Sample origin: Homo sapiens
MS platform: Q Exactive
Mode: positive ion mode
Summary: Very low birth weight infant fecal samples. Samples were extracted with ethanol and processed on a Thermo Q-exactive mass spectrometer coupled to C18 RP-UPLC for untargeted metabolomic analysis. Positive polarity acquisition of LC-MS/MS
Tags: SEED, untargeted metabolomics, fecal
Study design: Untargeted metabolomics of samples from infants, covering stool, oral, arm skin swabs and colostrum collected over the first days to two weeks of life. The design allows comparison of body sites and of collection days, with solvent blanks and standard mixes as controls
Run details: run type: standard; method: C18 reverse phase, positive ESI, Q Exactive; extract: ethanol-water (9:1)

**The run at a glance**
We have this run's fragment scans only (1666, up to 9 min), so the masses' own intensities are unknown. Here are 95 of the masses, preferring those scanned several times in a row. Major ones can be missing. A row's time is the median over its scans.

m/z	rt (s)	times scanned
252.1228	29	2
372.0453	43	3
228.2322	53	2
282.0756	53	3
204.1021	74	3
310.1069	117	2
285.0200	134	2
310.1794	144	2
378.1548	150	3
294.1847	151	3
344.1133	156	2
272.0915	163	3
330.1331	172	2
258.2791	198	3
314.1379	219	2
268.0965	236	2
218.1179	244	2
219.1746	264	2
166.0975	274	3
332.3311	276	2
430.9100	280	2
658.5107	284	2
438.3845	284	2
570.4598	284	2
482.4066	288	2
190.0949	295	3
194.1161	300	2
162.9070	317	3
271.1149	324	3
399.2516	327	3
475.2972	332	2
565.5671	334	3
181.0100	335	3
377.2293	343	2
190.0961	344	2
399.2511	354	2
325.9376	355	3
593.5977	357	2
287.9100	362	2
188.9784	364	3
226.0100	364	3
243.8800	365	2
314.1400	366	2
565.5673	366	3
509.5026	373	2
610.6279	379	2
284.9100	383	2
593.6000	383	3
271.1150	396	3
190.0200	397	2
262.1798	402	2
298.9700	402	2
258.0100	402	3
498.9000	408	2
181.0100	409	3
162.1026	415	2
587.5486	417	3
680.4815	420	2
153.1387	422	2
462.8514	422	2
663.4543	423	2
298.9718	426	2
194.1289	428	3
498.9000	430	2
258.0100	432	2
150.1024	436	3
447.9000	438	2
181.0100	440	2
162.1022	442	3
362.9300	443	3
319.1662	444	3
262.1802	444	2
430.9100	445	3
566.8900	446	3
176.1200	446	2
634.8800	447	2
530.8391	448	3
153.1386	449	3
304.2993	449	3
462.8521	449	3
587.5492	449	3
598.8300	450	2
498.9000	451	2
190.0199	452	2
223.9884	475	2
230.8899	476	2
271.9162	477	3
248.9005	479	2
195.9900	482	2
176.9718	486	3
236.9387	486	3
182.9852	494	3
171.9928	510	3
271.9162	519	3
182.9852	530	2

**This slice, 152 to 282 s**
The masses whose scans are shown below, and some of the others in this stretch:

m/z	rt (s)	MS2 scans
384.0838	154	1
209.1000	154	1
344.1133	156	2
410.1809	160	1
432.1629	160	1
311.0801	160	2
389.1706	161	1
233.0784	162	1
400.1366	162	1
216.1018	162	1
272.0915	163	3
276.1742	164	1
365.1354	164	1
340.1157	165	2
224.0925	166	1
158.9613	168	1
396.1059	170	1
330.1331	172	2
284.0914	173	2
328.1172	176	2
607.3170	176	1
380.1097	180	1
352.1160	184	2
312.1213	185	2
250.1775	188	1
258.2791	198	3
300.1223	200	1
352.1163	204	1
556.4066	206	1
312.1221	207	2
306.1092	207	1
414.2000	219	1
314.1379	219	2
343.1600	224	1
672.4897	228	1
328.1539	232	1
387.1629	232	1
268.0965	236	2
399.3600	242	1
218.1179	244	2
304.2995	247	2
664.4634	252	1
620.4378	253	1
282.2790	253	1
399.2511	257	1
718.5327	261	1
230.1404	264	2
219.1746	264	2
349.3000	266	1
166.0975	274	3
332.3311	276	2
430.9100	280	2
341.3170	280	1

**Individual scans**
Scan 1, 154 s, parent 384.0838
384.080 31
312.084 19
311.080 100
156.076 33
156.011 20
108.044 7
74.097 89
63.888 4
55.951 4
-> Candidate ion formulas, none certain: C19H18N3O2S2+ 0.28. By mass alone: 74.097 C4H12N+.

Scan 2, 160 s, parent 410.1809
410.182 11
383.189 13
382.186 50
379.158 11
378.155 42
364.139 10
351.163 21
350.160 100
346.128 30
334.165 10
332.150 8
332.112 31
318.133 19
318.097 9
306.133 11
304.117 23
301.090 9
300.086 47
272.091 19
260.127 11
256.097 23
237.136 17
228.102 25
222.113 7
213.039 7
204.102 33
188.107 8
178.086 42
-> Likely formula C20H27NO8 ([M+H]+, ion C20H28NO8+).
Peak formulas, by exact mass: 178.086 C10H12NO2+; 188.107 C12H14NO+; 204.102 C12H14NO2+; 213.039 C9H9O6+ loss of C11H19NO2; 222.113 C12H16NO3+ loss of C8H12O5; 228.102 C14H14NO2+ loss of C6H14O6; 260.127 C15H18NO3+ loss of C5H10O5; 304.117 C16H18NO5+ loss of C4H10O3; 306.133 C16H20NO5+ loss of C4H8O3; 318.133 C17H20NO5+ loss of C3H8O3; 332.112 C17H18NO6+; 332.150 C18H22NO5+ loss of C2H6O3; 334.165 C18H24NO5+ loss of C2H4O3; 346.128 C18H20NO6+; 350.160 C18H24NO6+ loss of C2H4O2; 364.139 C18H22NO7+ loss of C2H6O; 378.155 C19H24NO7+ loss of CH4O; 382.186 C19H28NO7+ loss of CO; 410.182 C20H28NO8+ (precursor)

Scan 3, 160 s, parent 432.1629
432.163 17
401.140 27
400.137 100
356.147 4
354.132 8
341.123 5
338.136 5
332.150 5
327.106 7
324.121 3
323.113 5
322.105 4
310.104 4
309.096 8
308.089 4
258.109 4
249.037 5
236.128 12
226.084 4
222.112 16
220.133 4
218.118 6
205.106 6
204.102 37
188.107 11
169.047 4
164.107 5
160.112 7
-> Elutes with scan 2, and together they fit one molecule, C20H27NO8, as [M+H]+ there and [M+Na]+ here. That would make the ion C20H27NNaO8+.
Peak formulas, by exact mass: 160.112 C11H14N+; 164.107 C10H14NO+; 169.047 C6H10NaO4+; 188.107 C12H14NO+; 204.102 C12H14NO2+; 218.118 C13H16NO2+; 222.112 C12H16NO3+; 236.128 C13H18NO3+ loss of C7H9NaO5; 258.109 C13H17NNaO3+ loss of C7H10O5; 400.137 C19H23NNaO7+ loss of CH4O; 432.163 C20H27NNaO8+ (precursor)

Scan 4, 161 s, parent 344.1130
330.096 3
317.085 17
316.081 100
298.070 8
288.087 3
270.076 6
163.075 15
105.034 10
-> Likely formula C18H17NO6 ([M+H]+, ion C18H18NO6+).
Peak formulas, by exact mass: 105.034 C7H5O+; 163.075 C10H11O2+ loss of C8H7NO4; 270.076 C15H12NO4+ loss of C3H6O2; 298.070 C16H12NO5+ loss of C2H6O; 316.081 C16H14NO6+ loss of C2H4

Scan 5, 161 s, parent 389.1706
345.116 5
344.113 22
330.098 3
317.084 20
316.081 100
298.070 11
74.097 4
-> Ion formula probably C20H25N2O6+.
Peak formulas, by exact mass: 74.097 C4H12N+; 316.081 C16H14NO6+ loss of C4H11N; 344.113 C18H18NO6+ loss of C2H7N

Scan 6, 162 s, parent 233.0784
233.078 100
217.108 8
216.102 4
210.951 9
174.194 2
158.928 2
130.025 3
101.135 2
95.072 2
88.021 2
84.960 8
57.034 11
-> Ion formula probably C11H14NaO4+. This scan alone may not settle the call.

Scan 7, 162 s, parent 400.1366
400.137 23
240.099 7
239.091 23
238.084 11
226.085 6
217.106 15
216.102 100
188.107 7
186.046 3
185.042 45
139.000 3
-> Likely formula C19H23NO7 ([M+Na]+, ion C19H23NNaO7+).
Peak formulas, by exact mass: 185.042 C6H10NaO5+; 188.107 C12H14NO+; 216.102 C13H14NO2+ loss of C6H9NaO5; 238.084 C13H13NNaO2+ loss of C6H10O5; 239.091 C12H15O5+ loss of C7H8NNaO2; 240.099 C13H15NNaO2+ loss of C6H8O5; 400.137 C19H23NNaO7+ (precursor)

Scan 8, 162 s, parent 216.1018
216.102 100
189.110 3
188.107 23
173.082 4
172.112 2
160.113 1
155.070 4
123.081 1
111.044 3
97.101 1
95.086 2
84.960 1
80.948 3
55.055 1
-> Ion formula probably C13H14NO2+.
Peak formulas, by exact mass: 55.055 C4H7+ loss of C9H7NO2; 95.086 C7H11+ loss of C6H3NO2; 111.044 C6H7O2+ loss of C7H7N; 172.112 C12H14N+ loss of CO2; 188.107 C12H14NO+ loss of CO; 216.102 C13H14NO2+ (precursor)

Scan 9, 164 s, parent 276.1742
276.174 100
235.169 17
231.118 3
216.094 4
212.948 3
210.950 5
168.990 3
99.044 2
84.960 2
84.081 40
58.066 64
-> Tentatively cyclobenzaprine, CN(C)CCC=C1c2ccccc2C=Cc2ccccc21 (C20H21N, [M+H]+).
Peak formulas, by exact mass: 58.066 C3H8N+; 84.081 C5H10N+ loss of C15H12; 231.118 C18H15+ loss of C2H7N; 276.174 C20H22N+ (precursor)
Candidates, with the chance of each: cyclobenzaprine, CN(C)CCC=C1c2ccccc2C=Cc2ccccc21 as [M+H]+ (0.54); E-10-Hydroxyamitriptyline, CN(C)CCC=C1c2ccccc2CC(O)c2ccccc21 as [M+H-H2O]+ (0.12); not listed (0.34)

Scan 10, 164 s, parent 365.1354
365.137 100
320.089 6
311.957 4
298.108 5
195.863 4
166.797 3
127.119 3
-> Ion formula probably C20H22NaO5+. This scan alone may not settle the call.

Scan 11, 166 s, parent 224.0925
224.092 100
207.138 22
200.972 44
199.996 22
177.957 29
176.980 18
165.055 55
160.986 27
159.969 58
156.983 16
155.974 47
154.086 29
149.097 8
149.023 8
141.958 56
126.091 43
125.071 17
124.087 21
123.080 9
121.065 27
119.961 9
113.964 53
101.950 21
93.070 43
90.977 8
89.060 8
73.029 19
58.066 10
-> By mass alone: 149.097 C10H13O+, 93.070 C7H9+, 89.060 C4H9O2+, 73.029 C3H5O2+, 58.066 C3H8N+.

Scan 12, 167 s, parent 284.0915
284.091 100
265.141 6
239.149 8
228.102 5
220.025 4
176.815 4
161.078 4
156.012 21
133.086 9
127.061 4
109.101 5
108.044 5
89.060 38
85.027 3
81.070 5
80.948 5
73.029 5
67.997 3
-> By mass alone: 89.060 C4H9O2+, 81.070 C6H9+, 73.029 C3H5O2+. Possible markers: 89.060 (polyethylene glycol unit).

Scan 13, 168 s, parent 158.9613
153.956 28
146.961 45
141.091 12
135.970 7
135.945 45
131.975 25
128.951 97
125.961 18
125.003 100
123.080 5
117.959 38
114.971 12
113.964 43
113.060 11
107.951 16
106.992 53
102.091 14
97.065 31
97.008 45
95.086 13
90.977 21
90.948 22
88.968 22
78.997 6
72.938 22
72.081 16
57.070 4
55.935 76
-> Likely salt cluster ion.

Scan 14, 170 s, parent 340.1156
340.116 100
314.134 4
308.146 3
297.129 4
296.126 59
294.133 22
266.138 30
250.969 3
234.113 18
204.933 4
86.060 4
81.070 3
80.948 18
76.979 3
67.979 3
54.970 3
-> Ion formula probably C17H19NNaO5+.
Peak formulas, by exact mass: 81.070 C6H9+; 86.060 C4H8NO+; 234.113 C13H16NO3+ loss of C4H3NaO2; 296.126 C16H19NNaO3+ loss of CO2; 340.116 C17H19NNaO5+ (precursor)

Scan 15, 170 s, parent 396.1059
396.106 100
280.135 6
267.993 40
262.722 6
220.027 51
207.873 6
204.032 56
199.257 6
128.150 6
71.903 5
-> Ion formula probably C19H19NNaO7+. Another ion of the same compound would help confirm this.

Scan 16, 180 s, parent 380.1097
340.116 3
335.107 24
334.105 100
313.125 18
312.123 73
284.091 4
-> Composition C19H19NNaO6+; not identified further. Another ion of the same compound would help confirm this.
Peak formulas, by exact mass: 334.105 C18H17NNaO4+ loss of CH2O2

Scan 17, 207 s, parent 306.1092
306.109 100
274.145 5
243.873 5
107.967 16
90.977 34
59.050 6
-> Best formula C15H16FN3OS as [M+H]+; not identified further.
Peak formulas, by exact mass: 59.050 C3H7O+; 306.109 C15H17FN3OS+ (precursor)

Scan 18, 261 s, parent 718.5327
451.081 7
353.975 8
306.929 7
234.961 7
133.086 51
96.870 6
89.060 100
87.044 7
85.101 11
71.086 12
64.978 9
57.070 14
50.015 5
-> Likely formula C35H72O13 ([M+NH4]+, ion C35H76NO13+). Class: Organooxygen compounds.
Peak formulas, by exact mass: 57.070 C4H9+; 71.086 C5H11+; 85.101 C6H13+; 87.044 C4H7O2+; 89.060 C4H9O2+; 133.086 C6H13O3+
Candidates for C35H72O13 [M+NH4]+, with the chance of each: CCCCCCCCCCCOCCOCCOCCOCCOCCOCCOCCOCCOCCOCCOCCOCCO (0.48); not listed (0.52)

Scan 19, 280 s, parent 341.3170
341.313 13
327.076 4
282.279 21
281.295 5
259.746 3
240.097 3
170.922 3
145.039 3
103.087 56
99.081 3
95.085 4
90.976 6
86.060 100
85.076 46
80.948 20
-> Likely formula C20H40N2O2 ([M+H]+, ion C20H41N2O2+).
Peak formulas, by exact mass: 85.076 C4H9N2+; 86.060 C4H8NO+; 103.087 C4H11N2O+; 281.295 C18H37N2+ loss of C2H4O2; 282.279 C18H36NO+ loss of C2H5NO; 341.313 C20H41N2O2+ (precursor)
Candidates for C20H40N2O2 [M+H]+, with the chance of each: CCCCCCCCCCCCCCCC(=O)NCCNC(C)=O (in silico) (0.20); not listed (0.80)

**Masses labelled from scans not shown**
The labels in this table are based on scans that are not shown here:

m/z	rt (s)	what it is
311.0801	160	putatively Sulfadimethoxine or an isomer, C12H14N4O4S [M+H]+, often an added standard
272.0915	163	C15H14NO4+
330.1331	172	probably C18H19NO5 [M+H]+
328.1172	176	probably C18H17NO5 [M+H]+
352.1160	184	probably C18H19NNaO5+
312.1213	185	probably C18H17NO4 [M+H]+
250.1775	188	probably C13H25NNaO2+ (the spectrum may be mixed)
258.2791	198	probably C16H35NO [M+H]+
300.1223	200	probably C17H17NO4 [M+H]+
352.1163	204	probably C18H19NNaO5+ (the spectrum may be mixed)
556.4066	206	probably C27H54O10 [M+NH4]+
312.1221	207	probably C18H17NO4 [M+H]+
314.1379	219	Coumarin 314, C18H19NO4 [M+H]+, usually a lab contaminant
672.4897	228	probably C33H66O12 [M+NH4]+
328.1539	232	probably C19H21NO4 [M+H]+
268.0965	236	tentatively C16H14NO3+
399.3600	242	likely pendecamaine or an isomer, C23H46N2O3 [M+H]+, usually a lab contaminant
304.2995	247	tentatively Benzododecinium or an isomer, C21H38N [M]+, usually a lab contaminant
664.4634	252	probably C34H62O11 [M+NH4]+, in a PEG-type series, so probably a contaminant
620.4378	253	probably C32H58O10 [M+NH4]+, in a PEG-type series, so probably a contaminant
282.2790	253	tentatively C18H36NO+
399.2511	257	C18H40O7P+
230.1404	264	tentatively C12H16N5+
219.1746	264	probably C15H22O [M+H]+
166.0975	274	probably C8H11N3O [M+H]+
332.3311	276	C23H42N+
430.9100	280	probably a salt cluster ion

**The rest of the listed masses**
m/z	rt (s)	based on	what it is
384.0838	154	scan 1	unassigned
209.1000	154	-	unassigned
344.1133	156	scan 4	probably C18H17NO6 [M+H]+
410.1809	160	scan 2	probably C20H27NO8 [M+H]+
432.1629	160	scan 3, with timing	probably [M+Na]+ of the molecule that gives 410.1809 (C20H27NO8)
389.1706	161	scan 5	tentatively C20H25N2O6+
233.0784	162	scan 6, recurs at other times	tentatively C11H14NaO4+ (perhaps background, or a peak's tail)
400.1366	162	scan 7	probably C19H23NO7 [M+Na]+
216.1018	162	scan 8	tentatively C13H14NO2+
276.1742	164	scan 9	tentatively cyclobenzaprine, C20H21N [M+H]+
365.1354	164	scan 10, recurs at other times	tentatively C20H22NaO5+ (perhaps background, or a peak's tail)
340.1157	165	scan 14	tentatively C17H19NNaO5+
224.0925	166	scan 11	unassigned
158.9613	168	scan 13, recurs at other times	probably a salt cluster ion (perhaps background, or a peak's tail)
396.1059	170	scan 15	tentatively C19H19NNaO7+
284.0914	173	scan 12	unassigned
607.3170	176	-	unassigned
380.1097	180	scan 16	probably C19H19NNaO6+
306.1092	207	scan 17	probably C15H16FN3OS [M+H]+
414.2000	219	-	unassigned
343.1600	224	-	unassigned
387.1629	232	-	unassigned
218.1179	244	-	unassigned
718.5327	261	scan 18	probably C35H72O13 [M+NH4]+, in a PEG-type series, so probably a contaminant
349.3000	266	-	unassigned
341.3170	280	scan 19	probably C20H40N2O2 [M+H]+

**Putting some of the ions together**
- At 160 s, 2 masses probably come from one molecule, C20H27NO8: 410.1809 [M+H]+ and 432.1629 [M+Na]+.